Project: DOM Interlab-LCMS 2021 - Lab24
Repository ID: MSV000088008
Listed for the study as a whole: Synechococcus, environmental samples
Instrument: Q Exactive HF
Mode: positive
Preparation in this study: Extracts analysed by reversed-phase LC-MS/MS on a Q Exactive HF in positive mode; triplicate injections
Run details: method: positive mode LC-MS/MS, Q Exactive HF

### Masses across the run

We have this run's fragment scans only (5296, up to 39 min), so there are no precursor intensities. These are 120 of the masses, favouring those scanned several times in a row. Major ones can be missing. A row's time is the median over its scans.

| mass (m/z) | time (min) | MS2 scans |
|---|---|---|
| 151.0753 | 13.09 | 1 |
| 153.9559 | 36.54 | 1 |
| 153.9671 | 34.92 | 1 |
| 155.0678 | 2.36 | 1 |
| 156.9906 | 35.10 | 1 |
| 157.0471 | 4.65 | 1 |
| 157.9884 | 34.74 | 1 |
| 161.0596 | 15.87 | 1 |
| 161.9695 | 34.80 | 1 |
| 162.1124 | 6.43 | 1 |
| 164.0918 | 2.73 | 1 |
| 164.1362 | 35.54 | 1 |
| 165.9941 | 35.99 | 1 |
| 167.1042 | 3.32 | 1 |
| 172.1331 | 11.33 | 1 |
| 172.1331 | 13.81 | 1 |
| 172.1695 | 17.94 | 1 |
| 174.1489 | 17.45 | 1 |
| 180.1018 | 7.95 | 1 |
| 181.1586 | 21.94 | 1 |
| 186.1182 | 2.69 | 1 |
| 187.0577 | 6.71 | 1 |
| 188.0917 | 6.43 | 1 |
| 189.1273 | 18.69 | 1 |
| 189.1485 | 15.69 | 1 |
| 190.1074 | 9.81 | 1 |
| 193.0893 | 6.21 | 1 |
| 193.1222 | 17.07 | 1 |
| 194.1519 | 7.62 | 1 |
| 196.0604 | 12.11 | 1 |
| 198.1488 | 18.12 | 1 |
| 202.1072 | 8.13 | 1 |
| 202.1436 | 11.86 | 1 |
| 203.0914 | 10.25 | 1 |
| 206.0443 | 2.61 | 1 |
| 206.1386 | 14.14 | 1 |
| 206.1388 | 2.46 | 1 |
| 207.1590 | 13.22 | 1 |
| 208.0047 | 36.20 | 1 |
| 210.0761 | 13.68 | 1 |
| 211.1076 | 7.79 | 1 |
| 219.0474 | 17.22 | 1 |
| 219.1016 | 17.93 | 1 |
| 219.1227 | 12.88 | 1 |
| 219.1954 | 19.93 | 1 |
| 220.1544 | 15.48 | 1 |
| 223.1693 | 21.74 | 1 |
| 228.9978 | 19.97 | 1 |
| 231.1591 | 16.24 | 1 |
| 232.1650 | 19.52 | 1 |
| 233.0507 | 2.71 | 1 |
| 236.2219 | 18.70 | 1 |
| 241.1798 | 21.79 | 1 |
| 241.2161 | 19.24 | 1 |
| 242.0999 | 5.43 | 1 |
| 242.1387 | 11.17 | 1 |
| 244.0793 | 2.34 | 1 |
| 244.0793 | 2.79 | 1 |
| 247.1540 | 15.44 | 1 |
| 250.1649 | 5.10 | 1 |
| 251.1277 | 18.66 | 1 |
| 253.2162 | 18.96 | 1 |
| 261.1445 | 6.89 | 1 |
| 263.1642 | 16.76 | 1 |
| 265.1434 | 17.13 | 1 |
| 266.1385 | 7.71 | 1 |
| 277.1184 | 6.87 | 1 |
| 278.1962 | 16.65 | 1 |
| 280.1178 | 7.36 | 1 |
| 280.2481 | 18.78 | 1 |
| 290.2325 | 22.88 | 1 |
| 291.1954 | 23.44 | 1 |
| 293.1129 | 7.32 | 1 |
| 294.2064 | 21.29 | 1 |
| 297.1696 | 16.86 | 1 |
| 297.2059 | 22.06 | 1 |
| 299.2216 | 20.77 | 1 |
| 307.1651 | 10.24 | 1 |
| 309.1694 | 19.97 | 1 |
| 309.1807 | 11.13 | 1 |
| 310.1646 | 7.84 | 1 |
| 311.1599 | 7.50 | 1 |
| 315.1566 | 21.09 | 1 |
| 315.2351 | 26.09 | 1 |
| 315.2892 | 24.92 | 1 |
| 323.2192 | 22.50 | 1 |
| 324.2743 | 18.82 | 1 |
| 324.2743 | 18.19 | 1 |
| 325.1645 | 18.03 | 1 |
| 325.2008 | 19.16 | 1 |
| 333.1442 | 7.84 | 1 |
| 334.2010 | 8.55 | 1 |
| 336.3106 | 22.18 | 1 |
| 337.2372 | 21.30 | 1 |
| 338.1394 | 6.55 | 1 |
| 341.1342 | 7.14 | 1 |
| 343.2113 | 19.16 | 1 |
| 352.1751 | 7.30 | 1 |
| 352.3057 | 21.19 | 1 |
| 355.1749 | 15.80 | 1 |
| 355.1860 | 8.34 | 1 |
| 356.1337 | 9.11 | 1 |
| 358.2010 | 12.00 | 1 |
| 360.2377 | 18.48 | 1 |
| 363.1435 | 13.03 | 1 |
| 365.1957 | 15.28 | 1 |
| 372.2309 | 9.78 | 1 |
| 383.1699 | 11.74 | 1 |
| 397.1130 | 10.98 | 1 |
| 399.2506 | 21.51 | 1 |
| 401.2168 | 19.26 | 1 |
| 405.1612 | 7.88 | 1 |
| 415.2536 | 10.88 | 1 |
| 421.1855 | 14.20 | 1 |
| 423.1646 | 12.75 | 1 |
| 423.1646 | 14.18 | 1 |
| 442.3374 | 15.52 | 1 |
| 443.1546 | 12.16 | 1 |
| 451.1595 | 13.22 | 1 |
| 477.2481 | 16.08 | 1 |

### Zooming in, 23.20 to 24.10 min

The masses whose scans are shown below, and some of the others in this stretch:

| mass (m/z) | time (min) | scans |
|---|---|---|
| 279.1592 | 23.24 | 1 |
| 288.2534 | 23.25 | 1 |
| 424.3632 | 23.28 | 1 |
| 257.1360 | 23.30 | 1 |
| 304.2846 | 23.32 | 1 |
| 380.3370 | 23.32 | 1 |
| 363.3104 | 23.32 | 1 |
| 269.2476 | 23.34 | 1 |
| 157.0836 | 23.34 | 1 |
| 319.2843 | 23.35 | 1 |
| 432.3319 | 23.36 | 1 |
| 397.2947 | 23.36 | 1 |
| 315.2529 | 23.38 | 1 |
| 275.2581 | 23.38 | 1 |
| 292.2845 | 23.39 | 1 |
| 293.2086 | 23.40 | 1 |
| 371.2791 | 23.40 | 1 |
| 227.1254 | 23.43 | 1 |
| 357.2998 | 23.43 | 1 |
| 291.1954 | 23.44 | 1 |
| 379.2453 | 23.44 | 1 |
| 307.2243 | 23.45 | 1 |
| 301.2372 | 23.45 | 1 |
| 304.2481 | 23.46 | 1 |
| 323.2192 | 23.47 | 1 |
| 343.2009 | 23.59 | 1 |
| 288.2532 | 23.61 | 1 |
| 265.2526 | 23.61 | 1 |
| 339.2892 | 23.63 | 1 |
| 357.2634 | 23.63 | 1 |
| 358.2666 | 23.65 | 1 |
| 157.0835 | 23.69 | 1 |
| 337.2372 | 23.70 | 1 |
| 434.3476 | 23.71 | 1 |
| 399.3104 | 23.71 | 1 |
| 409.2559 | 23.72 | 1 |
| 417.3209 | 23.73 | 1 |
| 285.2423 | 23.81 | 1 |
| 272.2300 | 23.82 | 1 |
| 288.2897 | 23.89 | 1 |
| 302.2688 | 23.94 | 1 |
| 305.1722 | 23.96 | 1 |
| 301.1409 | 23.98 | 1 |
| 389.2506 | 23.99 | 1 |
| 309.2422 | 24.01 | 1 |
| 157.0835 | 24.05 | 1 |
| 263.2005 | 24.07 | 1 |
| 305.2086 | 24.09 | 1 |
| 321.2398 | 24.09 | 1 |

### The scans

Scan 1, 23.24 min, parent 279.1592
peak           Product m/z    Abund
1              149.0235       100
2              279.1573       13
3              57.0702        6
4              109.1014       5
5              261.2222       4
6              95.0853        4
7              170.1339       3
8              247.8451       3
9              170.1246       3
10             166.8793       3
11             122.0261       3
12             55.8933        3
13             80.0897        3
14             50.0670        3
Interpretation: Tentatively Dibutyl phthalate, CCCCOC(=O)c1ccccc1C(=O)OCCCC or a related isomer (C16H22O4, [M+H]+). Estimated probability 0.50.

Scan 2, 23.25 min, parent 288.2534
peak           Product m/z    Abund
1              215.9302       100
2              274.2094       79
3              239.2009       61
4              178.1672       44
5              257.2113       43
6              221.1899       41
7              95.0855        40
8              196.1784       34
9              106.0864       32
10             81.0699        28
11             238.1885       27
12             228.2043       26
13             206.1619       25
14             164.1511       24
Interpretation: Losses from the precursor: CH5N to 257.2113. Ion formula probably C16H34NO3+.

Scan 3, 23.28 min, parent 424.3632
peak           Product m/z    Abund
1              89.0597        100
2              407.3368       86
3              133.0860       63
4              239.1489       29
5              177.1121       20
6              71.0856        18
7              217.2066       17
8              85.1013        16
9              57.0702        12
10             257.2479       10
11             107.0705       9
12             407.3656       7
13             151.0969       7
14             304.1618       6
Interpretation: Losses from the precursor: NH3 to 407.3368. [M+NH4]+ of C22H46O6; probably Laureth-5, CCCCCCCCCCCCOCCOCCOCCOCCOCCO or a near isomer. Estimated probability 0.74.

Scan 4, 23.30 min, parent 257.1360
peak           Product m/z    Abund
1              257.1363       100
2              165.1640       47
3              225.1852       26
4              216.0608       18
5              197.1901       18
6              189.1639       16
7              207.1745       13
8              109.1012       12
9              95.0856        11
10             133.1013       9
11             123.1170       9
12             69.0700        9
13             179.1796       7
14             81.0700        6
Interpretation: Low-mass fragments fit 133.1013 C10H13+, 95.0856 C7H11+, 81.0700 C6H9+, 69.0700 C5H9+. Formula: undetermined. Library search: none.

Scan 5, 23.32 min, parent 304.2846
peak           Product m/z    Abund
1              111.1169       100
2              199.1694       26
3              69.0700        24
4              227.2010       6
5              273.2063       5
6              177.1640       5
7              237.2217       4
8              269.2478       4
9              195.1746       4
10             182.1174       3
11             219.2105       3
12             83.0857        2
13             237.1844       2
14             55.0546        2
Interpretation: C17H38NO3+; most likely C17H34O3 as [M+NH4]+. No structure assigned. Estimated probability 0.87.

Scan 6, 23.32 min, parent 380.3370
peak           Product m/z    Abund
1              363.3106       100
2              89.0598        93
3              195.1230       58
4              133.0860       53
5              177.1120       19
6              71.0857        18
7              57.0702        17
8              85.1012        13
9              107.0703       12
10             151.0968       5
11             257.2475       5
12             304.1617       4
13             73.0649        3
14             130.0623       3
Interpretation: Losses from the precursor: NH3 to 363.3106. [M+NH4]+ of C20H42O5; probably 3,6,9,12-Tetraoxatetracosan-1-ol, CCCCCCCCCCCCOCCOCCOCCOCCO or a near isomer. Estimated probability 0.81. Likely class: Organooxygen compounds.

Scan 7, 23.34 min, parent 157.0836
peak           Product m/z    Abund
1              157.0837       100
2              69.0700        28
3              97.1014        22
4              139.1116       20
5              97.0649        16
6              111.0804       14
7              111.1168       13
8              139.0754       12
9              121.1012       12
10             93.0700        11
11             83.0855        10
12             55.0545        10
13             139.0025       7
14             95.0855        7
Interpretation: C6H14NaO3+; most likely C6H14O3 as [M+Na]+. No structure assigned.

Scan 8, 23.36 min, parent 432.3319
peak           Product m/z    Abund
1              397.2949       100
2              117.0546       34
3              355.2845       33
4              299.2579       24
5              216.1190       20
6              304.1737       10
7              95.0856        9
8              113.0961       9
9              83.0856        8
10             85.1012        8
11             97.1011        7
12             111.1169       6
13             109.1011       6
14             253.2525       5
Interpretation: Losses from the precursor: H2O + NH3 to 397.2949. Ion formula probably C23H46NO6+.

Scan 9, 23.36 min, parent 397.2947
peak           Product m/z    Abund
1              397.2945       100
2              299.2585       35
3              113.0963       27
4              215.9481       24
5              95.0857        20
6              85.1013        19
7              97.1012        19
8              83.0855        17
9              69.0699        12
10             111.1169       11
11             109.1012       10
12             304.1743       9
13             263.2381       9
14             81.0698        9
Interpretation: Ion formula C23H41O5+; adduct and structure open. Estimated probability 0.96.

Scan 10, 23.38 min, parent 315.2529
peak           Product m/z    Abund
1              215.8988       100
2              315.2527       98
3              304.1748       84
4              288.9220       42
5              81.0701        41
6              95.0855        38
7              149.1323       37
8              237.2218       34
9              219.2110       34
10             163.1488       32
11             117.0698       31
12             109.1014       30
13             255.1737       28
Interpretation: C18H35O4+; most likely C18H34O4 as [M+H]+. No structure assigned. This scan alone may not settle the call. Estimated probability 0.89.

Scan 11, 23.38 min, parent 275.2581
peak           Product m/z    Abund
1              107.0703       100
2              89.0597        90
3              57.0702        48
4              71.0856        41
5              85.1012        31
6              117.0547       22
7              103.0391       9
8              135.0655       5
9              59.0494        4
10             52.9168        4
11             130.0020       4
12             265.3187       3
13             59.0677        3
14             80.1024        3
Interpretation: Ion formula C16H35O3+; adduct and structure open. Estimated probability 1.00.

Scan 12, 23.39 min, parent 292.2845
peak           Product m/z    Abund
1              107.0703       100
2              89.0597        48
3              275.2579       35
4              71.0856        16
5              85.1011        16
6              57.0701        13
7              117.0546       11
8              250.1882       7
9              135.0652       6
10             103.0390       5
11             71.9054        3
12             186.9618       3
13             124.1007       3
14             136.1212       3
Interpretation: Losses from the precursor: NH3 to 275.2579. Tentatively 2-(2-dodecoxyethoxy)ethanol, CCCCCCCCCCCCOCCOCCO or a related isomer (C16H34O3, [M+NH4]+). Estimated probability 0.52.

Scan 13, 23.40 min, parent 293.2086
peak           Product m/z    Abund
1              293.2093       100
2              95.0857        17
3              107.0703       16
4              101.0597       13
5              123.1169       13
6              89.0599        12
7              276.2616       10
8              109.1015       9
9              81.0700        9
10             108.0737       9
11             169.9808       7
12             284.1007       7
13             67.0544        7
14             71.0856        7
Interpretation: C16H30NaO3+; most likely C16H30O3 as [M+Na]+. No structure assigned. Another ion of the same compound would help confirm this. Estimated probability 0.76.

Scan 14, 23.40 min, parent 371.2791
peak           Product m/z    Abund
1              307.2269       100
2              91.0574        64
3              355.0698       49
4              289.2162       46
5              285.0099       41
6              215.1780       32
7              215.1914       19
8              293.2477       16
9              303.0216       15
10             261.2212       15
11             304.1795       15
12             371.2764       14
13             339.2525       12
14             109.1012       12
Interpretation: Losses from the precursor: CH4O to 339.2525. C21H39O5+; most likely C21H38O5 as [M+H]+. No structure assigned.

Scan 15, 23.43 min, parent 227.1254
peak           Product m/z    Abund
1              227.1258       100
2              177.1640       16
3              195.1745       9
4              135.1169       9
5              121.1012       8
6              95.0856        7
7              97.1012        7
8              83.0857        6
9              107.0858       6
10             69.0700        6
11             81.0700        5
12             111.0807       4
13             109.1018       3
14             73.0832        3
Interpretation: C10H20NaO4+; most likely C10H20O4 as [M+Na]+. No structure assigned. Estimated probability 0.86.

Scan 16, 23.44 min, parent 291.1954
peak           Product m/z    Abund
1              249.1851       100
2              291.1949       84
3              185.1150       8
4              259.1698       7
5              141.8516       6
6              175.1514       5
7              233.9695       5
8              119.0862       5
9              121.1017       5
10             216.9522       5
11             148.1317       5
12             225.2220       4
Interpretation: Losses from the precursor: C2H2O to 249.1851. Ion formula probably C18H27O3+. Estimated probability 0.88.

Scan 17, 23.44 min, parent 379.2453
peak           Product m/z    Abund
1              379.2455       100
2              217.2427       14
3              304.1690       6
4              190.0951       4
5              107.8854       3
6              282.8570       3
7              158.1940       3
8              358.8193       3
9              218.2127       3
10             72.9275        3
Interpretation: Ion formula probably C20H36NaO5+. Another ion of the same compound would help confirm this.

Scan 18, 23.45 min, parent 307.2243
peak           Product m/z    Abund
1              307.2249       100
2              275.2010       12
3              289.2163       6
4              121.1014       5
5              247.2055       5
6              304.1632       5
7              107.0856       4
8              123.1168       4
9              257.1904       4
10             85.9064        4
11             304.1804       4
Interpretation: Ion formula probably C17H32NaO3+. Another ion of the same compound would help confirm this.

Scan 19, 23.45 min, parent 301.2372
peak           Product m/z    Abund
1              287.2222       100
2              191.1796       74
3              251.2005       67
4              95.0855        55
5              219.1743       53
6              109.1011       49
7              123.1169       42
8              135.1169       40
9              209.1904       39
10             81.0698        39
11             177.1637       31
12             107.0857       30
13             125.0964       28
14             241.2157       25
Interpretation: C17H33O4+; most likely C17H32O4 as [M+H]+. No structure assigned. Estimated probability 0.96.

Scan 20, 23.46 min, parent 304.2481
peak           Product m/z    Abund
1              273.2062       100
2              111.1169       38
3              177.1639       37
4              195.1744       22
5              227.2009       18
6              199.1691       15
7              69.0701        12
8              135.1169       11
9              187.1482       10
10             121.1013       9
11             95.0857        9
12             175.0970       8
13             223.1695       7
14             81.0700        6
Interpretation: C16H34NO4+; most likely C16H30O4 as [M+NH4]+. No structure assigned. Estimated probability 0.97.

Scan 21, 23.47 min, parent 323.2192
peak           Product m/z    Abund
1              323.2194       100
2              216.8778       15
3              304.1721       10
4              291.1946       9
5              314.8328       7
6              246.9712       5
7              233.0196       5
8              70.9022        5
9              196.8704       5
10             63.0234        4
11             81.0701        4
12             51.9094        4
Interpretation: Appears at about the same time as scan 19, and together they fit one molecule, C17H32O4, as [M+H]+ there and [M+Na]+ here. So this ion is probably C17H32NaO4+.

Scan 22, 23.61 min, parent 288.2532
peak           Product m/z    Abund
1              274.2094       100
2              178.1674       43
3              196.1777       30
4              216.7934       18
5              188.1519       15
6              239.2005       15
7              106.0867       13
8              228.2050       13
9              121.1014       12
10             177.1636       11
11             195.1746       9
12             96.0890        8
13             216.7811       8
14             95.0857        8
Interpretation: C16H34NO3+; most likely C16H30O3 as [M+NH4]+. No structure assigned. Some main peaks are unassigned, so the spectrum may be mixed.

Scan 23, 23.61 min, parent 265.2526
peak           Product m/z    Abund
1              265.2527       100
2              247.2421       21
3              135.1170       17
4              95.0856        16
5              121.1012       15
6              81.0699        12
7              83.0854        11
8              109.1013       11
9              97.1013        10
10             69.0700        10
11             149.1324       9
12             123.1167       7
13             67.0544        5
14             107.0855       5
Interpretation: Ion formula C18H33O+; adduct and structure open. Estimated probability 1.00.

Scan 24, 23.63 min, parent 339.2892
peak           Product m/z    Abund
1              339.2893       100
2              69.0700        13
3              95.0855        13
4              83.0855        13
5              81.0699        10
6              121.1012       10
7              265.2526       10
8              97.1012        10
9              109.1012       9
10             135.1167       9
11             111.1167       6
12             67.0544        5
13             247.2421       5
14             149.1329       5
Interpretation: Ion formula C21H39O3+; adduct and structure open. Estimated probability 1.00.

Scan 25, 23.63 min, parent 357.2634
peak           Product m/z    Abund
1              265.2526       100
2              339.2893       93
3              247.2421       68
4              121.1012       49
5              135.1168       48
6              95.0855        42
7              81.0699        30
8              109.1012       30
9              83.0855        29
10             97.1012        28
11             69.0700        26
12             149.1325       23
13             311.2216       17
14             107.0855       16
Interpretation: C20H37O5+; most likely C20H36O5 as [M+H]+. No structure assigned. Estimated probability 0.92.

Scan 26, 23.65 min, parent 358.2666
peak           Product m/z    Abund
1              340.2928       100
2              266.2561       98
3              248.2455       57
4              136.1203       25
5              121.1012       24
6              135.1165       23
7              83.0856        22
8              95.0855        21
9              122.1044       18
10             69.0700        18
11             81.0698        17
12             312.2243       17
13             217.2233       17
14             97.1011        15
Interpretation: Losses from the precursor: C2H6O to 312.2243. Ion formula C20H37O5+; adduct and structure open. The selected precursor is its M+1 isotope peak.

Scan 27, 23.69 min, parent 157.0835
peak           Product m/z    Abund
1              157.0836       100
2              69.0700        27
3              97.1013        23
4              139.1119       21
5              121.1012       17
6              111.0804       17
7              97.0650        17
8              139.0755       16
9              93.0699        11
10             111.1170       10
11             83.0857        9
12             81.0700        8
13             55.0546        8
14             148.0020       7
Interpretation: C6H14NaO3+; most likely C6H14O3 as [M+Na]+. No structure assigned.

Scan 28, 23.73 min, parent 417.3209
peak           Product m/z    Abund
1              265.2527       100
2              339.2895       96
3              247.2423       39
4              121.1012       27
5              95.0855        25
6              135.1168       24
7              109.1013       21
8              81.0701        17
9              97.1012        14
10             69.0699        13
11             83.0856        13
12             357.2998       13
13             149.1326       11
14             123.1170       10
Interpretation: C23H45O6+; most likely C23H44O6 as [M+H]+. No structure assigned. Estimated probability 0.99.

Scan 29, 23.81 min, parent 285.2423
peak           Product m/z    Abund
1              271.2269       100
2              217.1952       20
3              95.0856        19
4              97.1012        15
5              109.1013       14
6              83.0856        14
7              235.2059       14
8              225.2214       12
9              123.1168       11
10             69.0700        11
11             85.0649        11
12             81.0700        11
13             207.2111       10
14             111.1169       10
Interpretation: C17H33O3+; most likely C17H32O3 as [M+H]+. No structure assigned. Estimated probability 0.91.
Possible structures for C17H32O3 [M+H]+ (probability):
0.10 methyl 12-oxohexadecanoate, CCCCC(=O)CCCCCCCCCCC(=O)OC
0.03 methyl 11-oxohexadecanoate, CCCCCC(=O)CCCCCCCCCC(=O)OC
0.87 not listed

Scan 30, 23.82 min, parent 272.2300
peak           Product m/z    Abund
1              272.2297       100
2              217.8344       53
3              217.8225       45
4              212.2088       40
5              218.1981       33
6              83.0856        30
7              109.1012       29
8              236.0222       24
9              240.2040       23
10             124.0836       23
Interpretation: Losses from the precursor: CH4O to 240.2040, 3 H2O to 218.1981, C2H4O2 to 212.2088. Ion formula probably C16H31O3+. The selected precursor is its M+1 isotope peak.

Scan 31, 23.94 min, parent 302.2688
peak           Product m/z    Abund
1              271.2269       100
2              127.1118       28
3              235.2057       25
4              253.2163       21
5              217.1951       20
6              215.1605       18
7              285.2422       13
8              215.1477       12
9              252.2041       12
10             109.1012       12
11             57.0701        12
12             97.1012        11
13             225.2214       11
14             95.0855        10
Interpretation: C17H36NO3+; most likely C17H32O3 as [M+NH4]+. No structure assigned. Estimated probability 0.94.

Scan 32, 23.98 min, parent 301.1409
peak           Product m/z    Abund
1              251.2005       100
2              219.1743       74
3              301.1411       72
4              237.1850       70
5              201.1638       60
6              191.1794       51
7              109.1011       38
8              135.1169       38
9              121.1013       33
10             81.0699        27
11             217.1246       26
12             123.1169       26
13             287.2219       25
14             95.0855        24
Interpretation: Ion formula probably C16H22NaO4+. Another ion of the same compound would help confirm this.

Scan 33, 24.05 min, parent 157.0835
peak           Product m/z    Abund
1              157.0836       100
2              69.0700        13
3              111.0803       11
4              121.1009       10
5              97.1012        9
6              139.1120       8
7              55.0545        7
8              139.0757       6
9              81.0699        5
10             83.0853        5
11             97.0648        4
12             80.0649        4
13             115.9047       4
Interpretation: Ion formula probably C6H14NaO3+. This scan alone may not settle the call.

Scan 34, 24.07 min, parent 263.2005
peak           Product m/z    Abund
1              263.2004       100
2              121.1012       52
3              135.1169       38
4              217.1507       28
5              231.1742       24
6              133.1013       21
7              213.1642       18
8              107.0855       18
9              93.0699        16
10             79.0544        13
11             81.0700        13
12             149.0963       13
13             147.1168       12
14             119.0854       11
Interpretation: Ion formula C17H27O2+; adduct and structure open. Estimated probability 1.00.

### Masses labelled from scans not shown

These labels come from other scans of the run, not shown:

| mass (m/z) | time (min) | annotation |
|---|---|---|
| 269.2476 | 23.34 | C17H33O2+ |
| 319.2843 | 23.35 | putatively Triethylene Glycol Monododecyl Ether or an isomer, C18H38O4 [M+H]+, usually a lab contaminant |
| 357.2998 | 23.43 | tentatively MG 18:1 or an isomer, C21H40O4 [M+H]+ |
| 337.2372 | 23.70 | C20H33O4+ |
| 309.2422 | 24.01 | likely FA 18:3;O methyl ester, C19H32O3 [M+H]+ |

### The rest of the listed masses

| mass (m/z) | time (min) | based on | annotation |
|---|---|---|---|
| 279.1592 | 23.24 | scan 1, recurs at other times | tentatively Dibutyl phthalate or an isomer, C16H22O4 [M+H]+, usually a lab contaminant (perhaps background, or a peak's tail) |
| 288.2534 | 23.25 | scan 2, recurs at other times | tentatively C16H34NO3+ (perhaps background, or a peak's tail) |
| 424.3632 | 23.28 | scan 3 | likely Laureth-5 or an isomer, C22H46O6 [M+NH4]+, usually a lab contaminant |
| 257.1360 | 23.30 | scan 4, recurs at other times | no label (perhaps background, or a peak's tail) |
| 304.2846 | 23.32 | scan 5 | probably C17H34O3 [M+NH4]+ |
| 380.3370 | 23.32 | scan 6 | likely 3,6,9,12-Tetraoxatetracosan-1-ol or an isomer, C20H42O5 [M+NH4]+, usually a lab contaminant |
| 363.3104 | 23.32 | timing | probably [M+H]+ of the molecule that gives 380.3370 (likely 3,6,9,12-Tetraoxatetracosan-1-ol or an isomer), usually a lab contaminant |
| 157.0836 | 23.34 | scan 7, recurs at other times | probably C6H14O3 [M+Na]+ (perhaps background, or a peak's tail) |
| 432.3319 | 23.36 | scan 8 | tentatively C23H46NO6+ |
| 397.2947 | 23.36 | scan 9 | C23H41O5+ |
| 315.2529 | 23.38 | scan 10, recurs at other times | probably C18H34O4 [M+H]+ (perhaps background, or a peak's tail) |
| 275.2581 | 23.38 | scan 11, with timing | probably [M+H]+ of the molecule that gives 292.2845 (tentatively 2-(2-dodecoxyethoxy)ethanol or an isomer), usually a lab contaminant |
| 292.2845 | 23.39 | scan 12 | tentatively 2-(2-dodecoxyethoxy)ethanol or an isomer, C16H34O3 [M+NH4]+, usually a lab contaminant |
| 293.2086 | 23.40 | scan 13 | probably C16H30O3 [M+Na]+ |
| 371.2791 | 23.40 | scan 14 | probably C21H38O5 [M+H]+ |
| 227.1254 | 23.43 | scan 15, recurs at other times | probably C10H20O4 [M+Na]+ (perhaps background, or a peak's tail) |
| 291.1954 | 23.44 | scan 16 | tentatively C18H27O3+ |
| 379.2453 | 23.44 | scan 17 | tentatively C20H36NaO5+ |
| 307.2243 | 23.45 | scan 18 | tentatively C17H32NaO3+ |
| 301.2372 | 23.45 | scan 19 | probably C17H32O4 [M+H]+ |
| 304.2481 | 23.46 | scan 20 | probably C16H30O4 [M+NH4]+ |
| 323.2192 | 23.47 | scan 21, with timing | probably [M+Na]+ of the molecule that gives 301.2372 (C17H32O4) |
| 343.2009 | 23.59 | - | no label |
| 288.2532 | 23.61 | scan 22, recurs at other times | probably C16H30O3 [M+NH4]+ (the spectrum may be mixed) (perhaps background, or a peak's tail) |
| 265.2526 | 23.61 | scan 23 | C18H33O+ |
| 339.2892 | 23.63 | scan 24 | C21H39O3+ |
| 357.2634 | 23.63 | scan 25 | probably C20H36O5 [M+H]+ |
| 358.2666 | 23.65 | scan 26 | perhaps an isotope peak of C20H37O5+ |
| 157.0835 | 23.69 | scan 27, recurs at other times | probably C6H14O3 [M+Na]+ (perhaps background, or a peak's tail) |
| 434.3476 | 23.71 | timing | probably [M+NH4]+ of the molecule that gives 417.3209 (C23H44O6) |
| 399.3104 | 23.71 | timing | probably [M+H-H2O]+ of the molecule that gives 417.3209 (C23H44O6) |
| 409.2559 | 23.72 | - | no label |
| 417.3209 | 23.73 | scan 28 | probably C23H44O6 [M+H]+ |
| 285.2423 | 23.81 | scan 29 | probably C17H32O3 [M+H]+ |
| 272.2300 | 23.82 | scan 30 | perhaps an isotope peak of C16H31O3+ |
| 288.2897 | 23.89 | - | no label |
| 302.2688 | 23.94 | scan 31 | probably C17H32O3 [M+NH4]+ |
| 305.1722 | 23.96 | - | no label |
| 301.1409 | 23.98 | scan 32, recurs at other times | tentatively C16H22NaO4+ (perhaps background, or a peak's tail) |
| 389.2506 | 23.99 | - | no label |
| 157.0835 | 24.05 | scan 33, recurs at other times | tentatively C6H14NaO3+ (perhaps background, or a peak's tail) |
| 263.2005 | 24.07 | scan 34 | C17H27O2+ |
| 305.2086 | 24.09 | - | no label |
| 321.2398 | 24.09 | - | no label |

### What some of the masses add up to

- At 23.32 min, 2 masses probably come from one molecule, likely 3,6,9,12-Tetraoxatetracosan-1-ol or an isomer (C20H42O5), usually a lab contaminant: 380.3370 [M+NH4]+ and 363.3104 [M+H]+.
- At 23.39 min, 2 masses probably come from one molecule, tentatively 2-(2-dodecoxyethoxy)ethanol or an isomer (C16H34O3), usually a lab contaminant: 292.2845 [M+NH4]+ and 275.2581 [M+H]+.
- At 23.45 min, 2 masses probably come from one molecule, C17H32O4: 301.2372 [M+H]+ and 323.2192 [M+Na]+.
- At 23.73 min, 3 masses probably come from one molecule, C23H44O6: 417.3209 [M+H]+, 434.3476 [M+NH4]+ and 399.3104 [M+H-H2O]+.